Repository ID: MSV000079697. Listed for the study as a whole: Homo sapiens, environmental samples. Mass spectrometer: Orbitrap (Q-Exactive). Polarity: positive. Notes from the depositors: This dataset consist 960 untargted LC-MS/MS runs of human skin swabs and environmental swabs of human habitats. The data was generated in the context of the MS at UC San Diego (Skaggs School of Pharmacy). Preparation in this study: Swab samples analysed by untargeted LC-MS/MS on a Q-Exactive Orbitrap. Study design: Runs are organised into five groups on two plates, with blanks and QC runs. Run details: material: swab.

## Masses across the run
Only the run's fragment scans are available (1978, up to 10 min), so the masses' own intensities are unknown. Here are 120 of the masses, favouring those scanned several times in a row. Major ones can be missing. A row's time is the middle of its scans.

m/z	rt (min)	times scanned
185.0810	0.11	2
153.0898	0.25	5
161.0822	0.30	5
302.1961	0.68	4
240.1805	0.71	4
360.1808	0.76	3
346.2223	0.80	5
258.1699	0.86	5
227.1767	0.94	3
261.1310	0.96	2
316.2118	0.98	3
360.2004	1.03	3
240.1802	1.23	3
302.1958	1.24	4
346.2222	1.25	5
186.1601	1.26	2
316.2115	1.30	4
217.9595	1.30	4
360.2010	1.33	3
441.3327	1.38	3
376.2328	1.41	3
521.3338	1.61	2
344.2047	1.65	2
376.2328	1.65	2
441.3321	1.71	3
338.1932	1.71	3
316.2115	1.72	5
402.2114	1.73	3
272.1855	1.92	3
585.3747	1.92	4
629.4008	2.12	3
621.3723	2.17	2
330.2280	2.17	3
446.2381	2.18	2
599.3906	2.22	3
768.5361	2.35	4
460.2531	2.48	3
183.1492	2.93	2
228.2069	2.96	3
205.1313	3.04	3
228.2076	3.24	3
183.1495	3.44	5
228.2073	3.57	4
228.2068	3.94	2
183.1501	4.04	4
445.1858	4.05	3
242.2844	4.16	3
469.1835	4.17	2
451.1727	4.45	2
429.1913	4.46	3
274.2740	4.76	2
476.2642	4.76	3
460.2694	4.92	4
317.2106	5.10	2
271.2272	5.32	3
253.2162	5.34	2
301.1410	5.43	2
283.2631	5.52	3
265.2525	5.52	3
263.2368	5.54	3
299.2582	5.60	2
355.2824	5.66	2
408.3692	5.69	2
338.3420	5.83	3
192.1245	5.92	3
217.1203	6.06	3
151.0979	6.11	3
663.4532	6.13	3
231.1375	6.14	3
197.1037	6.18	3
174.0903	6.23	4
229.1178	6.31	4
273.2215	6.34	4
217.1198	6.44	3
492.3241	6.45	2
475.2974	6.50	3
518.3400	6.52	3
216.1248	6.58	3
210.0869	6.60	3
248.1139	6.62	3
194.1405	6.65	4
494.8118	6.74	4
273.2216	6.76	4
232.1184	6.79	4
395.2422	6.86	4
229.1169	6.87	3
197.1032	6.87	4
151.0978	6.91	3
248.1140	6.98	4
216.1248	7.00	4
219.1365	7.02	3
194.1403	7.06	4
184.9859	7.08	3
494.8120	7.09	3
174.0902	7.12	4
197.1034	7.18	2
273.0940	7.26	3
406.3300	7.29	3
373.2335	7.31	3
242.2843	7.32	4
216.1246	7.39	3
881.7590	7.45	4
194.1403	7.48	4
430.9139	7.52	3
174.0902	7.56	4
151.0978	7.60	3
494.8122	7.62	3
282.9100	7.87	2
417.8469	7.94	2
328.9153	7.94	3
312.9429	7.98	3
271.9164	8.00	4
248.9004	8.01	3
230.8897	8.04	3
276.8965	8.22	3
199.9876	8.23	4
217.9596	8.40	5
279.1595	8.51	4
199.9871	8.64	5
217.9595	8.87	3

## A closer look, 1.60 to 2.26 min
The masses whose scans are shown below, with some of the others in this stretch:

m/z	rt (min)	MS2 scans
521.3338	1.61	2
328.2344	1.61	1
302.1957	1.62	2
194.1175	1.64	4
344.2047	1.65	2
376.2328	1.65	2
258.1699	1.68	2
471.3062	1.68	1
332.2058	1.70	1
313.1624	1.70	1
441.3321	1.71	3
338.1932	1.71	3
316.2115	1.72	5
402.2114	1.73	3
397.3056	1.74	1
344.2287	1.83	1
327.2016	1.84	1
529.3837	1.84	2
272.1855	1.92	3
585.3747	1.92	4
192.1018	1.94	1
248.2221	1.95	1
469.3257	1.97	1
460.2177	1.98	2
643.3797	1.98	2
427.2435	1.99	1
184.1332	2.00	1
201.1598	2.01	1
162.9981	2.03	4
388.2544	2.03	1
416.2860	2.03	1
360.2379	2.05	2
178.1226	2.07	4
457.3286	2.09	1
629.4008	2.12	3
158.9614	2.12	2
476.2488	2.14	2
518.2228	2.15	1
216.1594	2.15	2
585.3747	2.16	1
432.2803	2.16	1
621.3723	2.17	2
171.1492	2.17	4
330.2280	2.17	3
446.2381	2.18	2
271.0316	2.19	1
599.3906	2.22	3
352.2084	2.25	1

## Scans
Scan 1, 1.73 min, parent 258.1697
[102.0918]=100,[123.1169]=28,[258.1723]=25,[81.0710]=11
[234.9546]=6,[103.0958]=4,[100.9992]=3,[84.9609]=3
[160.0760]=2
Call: The ion is C13H24NO4+. Confidence 0.97.
Peak formulas, by exact mass:
- m/z 258.1723 C13H24NO4+ precursor
- m/z 123.1169 C9H15+

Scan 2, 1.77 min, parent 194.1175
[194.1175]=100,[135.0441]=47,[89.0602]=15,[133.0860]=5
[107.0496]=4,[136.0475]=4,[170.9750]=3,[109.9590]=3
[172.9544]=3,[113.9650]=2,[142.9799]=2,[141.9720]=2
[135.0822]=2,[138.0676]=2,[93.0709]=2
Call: The ion is C11H16NO2+. Confidence 0.99.
Peak formulas, by exact mass:
- m/z 194.1175 C11H16NO2+ precursor
- m/z 135.0441 C8H7O2+ loss of C3H9N
- m/z 107.0496 C7H7O+ loss of C4H9NO

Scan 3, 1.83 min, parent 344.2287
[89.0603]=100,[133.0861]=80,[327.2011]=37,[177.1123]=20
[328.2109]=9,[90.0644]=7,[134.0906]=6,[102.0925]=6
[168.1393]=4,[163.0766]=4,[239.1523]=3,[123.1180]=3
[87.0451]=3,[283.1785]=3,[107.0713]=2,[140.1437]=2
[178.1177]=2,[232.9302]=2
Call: Best structure, with high confidence: heptaethylene glycol, OCCOCCOCCOCCOCCOCCOCCO (C14H30O8, [M+NH4]+). Confidence 0.95.
Peak formulas, by exact mass:
- m/z 327.2011 C14H31O8+ loss of NH3
- m/z 177.1123 C8H17O4+
- m/z 133.0861 C6H13O3+
- m/z 89.0603 C4H9O2+
Structure candidates for C14H30O8 [M+NH4]+, most likely first:
- 0.95 heptaethylene glycol, OCCOCCOCCOCCOCCOCCOCCO
- 0.05 not listed

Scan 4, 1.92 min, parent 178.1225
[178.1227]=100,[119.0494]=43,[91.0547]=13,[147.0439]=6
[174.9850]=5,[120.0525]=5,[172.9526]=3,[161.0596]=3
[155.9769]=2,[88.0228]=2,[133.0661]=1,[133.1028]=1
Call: The ion is C11H16NO+. Confidence 1.00.
Peak formulas, by exact mass:
- m/z 178.1227 C11H16NO+ precursor
- m/z 119.0494 C8H7O+ loss of C3H9N
- m/z 91.0547 C7H7+ loss of C4H9NO

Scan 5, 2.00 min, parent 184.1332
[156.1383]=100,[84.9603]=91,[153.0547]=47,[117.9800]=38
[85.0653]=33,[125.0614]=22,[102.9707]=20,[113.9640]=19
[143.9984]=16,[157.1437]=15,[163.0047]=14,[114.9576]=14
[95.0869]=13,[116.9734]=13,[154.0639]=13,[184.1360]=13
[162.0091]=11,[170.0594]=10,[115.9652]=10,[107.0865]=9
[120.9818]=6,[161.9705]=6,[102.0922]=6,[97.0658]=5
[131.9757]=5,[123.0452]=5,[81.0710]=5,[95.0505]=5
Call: Ion C10H18NO2+, likely [M+H]+ of C10H17NO2; structure open. Much of the strong signal is not assigned to this ion.

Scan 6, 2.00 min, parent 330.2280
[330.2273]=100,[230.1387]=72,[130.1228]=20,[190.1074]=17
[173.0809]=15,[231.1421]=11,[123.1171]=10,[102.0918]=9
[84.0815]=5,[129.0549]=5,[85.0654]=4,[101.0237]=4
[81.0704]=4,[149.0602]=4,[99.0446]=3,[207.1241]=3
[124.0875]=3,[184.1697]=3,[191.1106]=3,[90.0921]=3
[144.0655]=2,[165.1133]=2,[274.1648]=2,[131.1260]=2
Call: Ion C17H32NO5+, likely [M+H]+ of C17H31NO5; structure open. Confidence 0.81.
Peak formulas, by exact mass:
- m/z 330.2273 C17H32NO5+ precursor
- m/z 230.1387 C11H20NO4+
- m/z 190.1074 C8H16NO4+
- m/z 173.0809 C8H13O4+
- m/z 149.0602 C9H9O2+
- m/z 130.1228 C7H16NO+
- m/z 129.0549 C6H9O3+
- m/z 123.1171 C9H15+
- m/z 102.0918 C5H12NO+
- m/z 101.0237 C4H5O3+
- m/z 99.0446 C5H7O2+
- m/z 85.0654 C5H9O+
- m/z 84.0815 C5H10N+
- m/z 81.0704 C6H9+
Structure candidates for C17H31NO5 [M+H]+, most likely first:
- 0.15 CCOC(=O)CCC(=O)OCCN1C(C)(C)CC(O)CC1(C)C (in silico)
- 0.09 CCOC(=O)CCC(=O)OC(C)N1C(C)(C)CC(O)CC1(C)C
- 0.76 not listed

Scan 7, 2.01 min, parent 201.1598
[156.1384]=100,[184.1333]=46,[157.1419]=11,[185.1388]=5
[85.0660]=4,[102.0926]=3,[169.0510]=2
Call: Appears at about the same time as scan 5, and together they fit one molecule, C10H17NO2, as [M+H]+ there and [M+NH4]+ here. The ion is then C10H21N2O2+.
Peak formulas, by exact mass:
- m/z 184.1333 C10H18NO2+ loss of NH3
- m/z 156.1384 C9H18NO+ loss of CH3NO

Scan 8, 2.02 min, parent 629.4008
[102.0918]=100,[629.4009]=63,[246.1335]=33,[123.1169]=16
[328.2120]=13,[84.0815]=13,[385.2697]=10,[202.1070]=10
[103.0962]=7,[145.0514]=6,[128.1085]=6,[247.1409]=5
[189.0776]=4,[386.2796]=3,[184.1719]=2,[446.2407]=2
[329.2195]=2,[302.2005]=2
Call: Ion formula probably C32H57N2O10+. Confidence 0.60.
Peak formulas, by exact mass:
- m/z 629.4009 C32H57N2O10+ precursor
- m/z 385.2697 C20H37N2O5+
- m/z 328.2120 C17H30NO5+
- m/z 246.1335 C11H20NO5+
- m/z 202.1070 C9H16NO4+
- m/z 123.1169 C9H15+
- m/z 102.0918 C5H12NO+
- m/z 84.0815 C5H10N+
Structure candidates for C32H56N2O10 [M+H]+, most likely first:
- 0.14 CC1(C)CC(OC(=O)CCC(=O)OCCOC(=O)CCC(=O)OC2CC(C)(C)N(CCO)C(C)(C)C2)CC(C)(C)N1CCO (in silico)
- 0.86 not listed

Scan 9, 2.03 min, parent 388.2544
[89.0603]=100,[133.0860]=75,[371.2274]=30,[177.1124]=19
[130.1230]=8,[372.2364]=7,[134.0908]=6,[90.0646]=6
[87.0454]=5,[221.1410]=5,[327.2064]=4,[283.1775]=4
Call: [M+NH4]+ of C16H34O9, probably Octaethylene glycol, OCCOCCOCCOCCOCCOCCOCCOCCO. Confidence 0.90. Class: Organooxygen compounds.
Peak formulas, by exact mass:
- m/z 371.2274 C16H35O9+ loss of NH3
- m/z 177.1124 C8H17O4+
- m/z 133.0860 C6H13O3+
- m/z 89.0603 C4H9O2+
Structure candidates for C16H34O9 [M+NH4]+, most likely first:
- 0.90 Octaethylene glycol, OCCOCCOCCOCCOCCOCCOCCOCCO
- 0.10 not listed

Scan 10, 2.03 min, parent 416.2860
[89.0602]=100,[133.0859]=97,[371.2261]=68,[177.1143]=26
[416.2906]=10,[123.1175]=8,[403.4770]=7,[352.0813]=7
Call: Ion formula probably C18H42NO9+. Confidence 0.84. Class: Organooxygen compounds.
Peak formulas, by exact mass:
- m/z 416.2906 C18H42NO9+ precursor
- m/z 177.1143 C11H15NO+•
- m/z 133.0859 C6H13O3+
- m/z 123.1175 C9H15+
- m/z 89.0602 C4H9O2+

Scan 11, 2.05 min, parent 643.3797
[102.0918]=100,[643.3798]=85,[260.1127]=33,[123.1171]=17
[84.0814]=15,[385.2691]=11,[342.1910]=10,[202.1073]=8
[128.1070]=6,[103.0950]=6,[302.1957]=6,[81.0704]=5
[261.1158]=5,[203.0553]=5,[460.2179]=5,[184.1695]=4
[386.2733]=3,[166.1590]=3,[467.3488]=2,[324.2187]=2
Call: Fragments with one fitting formula: 128.1070 C7H14NO+, 123.1171 C9H15+, 102.0918 C5H12NO+, 84.0814 C5H10N+. Formula candidates: C32H55N2O11+ 0.32. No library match.

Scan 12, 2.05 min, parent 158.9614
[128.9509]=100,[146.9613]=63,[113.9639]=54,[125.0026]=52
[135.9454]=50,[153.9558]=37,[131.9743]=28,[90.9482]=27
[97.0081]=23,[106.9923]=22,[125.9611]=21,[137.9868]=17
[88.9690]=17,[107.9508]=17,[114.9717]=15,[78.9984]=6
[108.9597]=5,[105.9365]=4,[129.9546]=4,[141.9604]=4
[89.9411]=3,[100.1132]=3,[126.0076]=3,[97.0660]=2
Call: Reads as salt cluster ion. Confidence 0.80.

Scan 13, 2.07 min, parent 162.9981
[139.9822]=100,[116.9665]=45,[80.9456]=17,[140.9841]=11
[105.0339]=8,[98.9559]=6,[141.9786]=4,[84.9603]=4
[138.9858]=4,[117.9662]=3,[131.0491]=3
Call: Reads as inorganic or metal-containing ion. Confidence 0.80.

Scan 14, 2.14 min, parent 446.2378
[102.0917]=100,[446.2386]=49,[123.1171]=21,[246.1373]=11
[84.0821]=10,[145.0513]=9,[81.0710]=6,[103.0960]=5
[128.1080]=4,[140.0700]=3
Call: Fragments with one fitting formula: 145.0513 C7H5N4+, 123.1171 C9H15+, 102.0917 C5H12NO+. No formula scored well. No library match.

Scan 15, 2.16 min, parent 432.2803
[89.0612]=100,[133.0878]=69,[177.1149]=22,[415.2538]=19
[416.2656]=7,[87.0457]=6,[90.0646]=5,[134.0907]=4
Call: The ion is C18H42NO10+. A better scan would help confirm this.

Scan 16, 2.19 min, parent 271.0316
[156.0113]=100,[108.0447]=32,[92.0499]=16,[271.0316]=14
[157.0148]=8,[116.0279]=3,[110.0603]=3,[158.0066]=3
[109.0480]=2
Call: Level 2: sulfamethizole | C9H10N4O2S2 | [M+H]+ | Cc1nnc(NS(=O)(=O)c2ccc(N)cc2)s1. Class: Benzene and substituted derivatives.
Peak formulas, by exact mass:
- m/z 271.0316 C9H11N4O2S2+ precursor
- m/z 156.0113 C6H6NO2S+
- m/z 116.0279 C3H6N3S+
- m/z 108.0447 C6H6NO+
- m/z 92.0499 C6H6N+

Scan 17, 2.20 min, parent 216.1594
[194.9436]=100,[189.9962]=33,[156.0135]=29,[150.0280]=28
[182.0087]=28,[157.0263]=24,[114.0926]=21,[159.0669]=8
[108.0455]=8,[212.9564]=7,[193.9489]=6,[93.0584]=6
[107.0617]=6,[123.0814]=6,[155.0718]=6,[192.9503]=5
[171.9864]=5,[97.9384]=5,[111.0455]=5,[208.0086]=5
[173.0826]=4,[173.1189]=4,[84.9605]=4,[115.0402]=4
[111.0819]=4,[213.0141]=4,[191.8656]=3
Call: Ion formula probably C11H22NO3+. Much of the strong signal is not assigned to this ion.

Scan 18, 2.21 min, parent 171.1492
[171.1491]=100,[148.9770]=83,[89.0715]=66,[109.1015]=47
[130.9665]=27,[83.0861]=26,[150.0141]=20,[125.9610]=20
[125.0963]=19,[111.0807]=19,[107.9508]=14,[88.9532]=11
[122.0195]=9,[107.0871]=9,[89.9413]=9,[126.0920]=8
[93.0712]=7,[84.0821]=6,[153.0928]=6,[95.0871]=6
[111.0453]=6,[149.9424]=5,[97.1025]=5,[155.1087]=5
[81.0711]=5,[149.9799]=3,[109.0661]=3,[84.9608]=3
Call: Ion formula probably C9H19N2O+.

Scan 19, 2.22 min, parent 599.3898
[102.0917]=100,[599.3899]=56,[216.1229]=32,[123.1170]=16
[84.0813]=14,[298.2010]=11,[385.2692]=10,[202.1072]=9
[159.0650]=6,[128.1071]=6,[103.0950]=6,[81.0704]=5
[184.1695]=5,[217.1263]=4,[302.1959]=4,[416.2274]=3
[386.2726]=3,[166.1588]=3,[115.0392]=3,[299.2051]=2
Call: Fragments with one fitting formula: 128.1071 C7H14NO+, 123.1170 C9H15+, 102.0917 C5H12NO+, 84.0813 C5H10N+, 81.0704 C6H9+. Formula candidates: C31H55N2O9+ 0.33. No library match.

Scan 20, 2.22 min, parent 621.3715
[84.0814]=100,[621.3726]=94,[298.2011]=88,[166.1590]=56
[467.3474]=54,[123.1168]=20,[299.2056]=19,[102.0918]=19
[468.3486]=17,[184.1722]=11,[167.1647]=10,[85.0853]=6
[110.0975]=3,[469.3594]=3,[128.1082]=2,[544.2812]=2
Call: Fragments with one fitting formula: 166.1590 C11H20N+, 123.1168 C9H15+, 102.0918 C5H12NO+, 84.0814 C5H10N+. No formula scored well. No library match.

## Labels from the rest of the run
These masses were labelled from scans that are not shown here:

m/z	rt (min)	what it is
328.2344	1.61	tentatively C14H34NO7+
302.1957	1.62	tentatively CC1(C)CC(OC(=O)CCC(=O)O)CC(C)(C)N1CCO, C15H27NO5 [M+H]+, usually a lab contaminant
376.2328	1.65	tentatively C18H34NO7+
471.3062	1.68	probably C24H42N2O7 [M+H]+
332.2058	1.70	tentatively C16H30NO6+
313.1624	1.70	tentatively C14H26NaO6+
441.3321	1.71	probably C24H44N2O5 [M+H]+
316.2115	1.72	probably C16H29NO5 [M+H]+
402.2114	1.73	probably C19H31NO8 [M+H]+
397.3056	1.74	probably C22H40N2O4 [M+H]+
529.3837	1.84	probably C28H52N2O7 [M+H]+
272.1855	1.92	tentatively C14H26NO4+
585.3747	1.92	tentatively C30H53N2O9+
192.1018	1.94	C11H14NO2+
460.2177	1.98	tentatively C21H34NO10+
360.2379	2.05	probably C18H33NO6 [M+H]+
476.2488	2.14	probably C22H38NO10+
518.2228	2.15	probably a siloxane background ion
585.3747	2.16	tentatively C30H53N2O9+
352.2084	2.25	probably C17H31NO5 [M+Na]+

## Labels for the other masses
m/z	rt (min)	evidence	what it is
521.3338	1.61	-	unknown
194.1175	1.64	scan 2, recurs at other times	C11H16NO2+ (perhaps background, or a peak's tail)
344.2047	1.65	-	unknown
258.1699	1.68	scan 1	C13H24NO4+
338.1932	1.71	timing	probably [M+Na]+ of the molecule that gives 316.2115 (C16H29NO5)
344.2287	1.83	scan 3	heptaethylene glycol, C14H30O8 [M+NH4]+, usually a lab contaminant
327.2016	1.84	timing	probably [M+H]+ of the molecule that gives 344.2287 (heptaethylene glycol), usually a lab contaminant
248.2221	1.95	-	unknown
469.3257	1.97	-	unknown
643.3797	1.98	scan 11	unknown
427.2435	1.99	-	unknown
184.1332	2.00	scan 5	probably C10H17NO2 [M+H]+ (the spectrum may be mixed)
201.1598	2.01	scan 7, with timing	probably [M+NH4]+ of the molecule that gives 184.1332 (C10H17NO2)
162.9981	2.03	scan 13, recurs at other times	probably an inorganic or metal-containing ion (perhaps background, or a peak's tail)
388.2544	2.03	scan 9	likely Octaethylene glycol, C16H34O9 [M+NH4]+, usually a lab contaminant
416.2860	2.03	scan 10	tentatively C18H42NO9+
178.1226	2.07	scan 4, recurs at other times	C11H16NO+ (perhaps background, or a peak's tail)
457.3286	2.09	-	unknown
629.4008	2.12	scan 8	tentatively C32H57N2O10+
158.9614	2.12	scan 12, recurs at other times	probably a salt cluster ion (perhaps background, or a peak's tail)
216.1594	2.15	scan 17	tentatively C11H22NO3+ (the spectrum may be mixed)
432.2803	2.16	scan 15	probably C18H42NO10+
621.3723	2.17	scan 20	unknown
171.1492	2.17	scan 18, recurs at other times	tentatively C9H19N2O+ (perhaps background, or a peak's tail)
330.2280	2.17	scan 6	probably C17H31NO5 [M+H]+
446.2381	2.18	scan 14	unknown
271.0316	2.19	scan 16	putatively sulfamethizole, C9H10N4O2S2 [M+H]+, often an added standard
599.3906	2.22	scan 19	unknown

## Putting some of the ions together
- At 1.72 min, 2 masses probably come from one molecule, C16H29NO5: 316.2115 [M+H]+ and 338.1932 [M+Na]+.
- At 1.83 min, 2 masses probably come from one molecule, heptaethylene glycol (C14H30O8), usually a lab contaminant: 344.2287 [M+NH4]+ and 327.2016 [M+H]+.
- At 2.00 min, 2 masses probably come from one molecule, C10H17NO2: 184.1332 [M+H]+ and 201.1598 [M+NH4]+.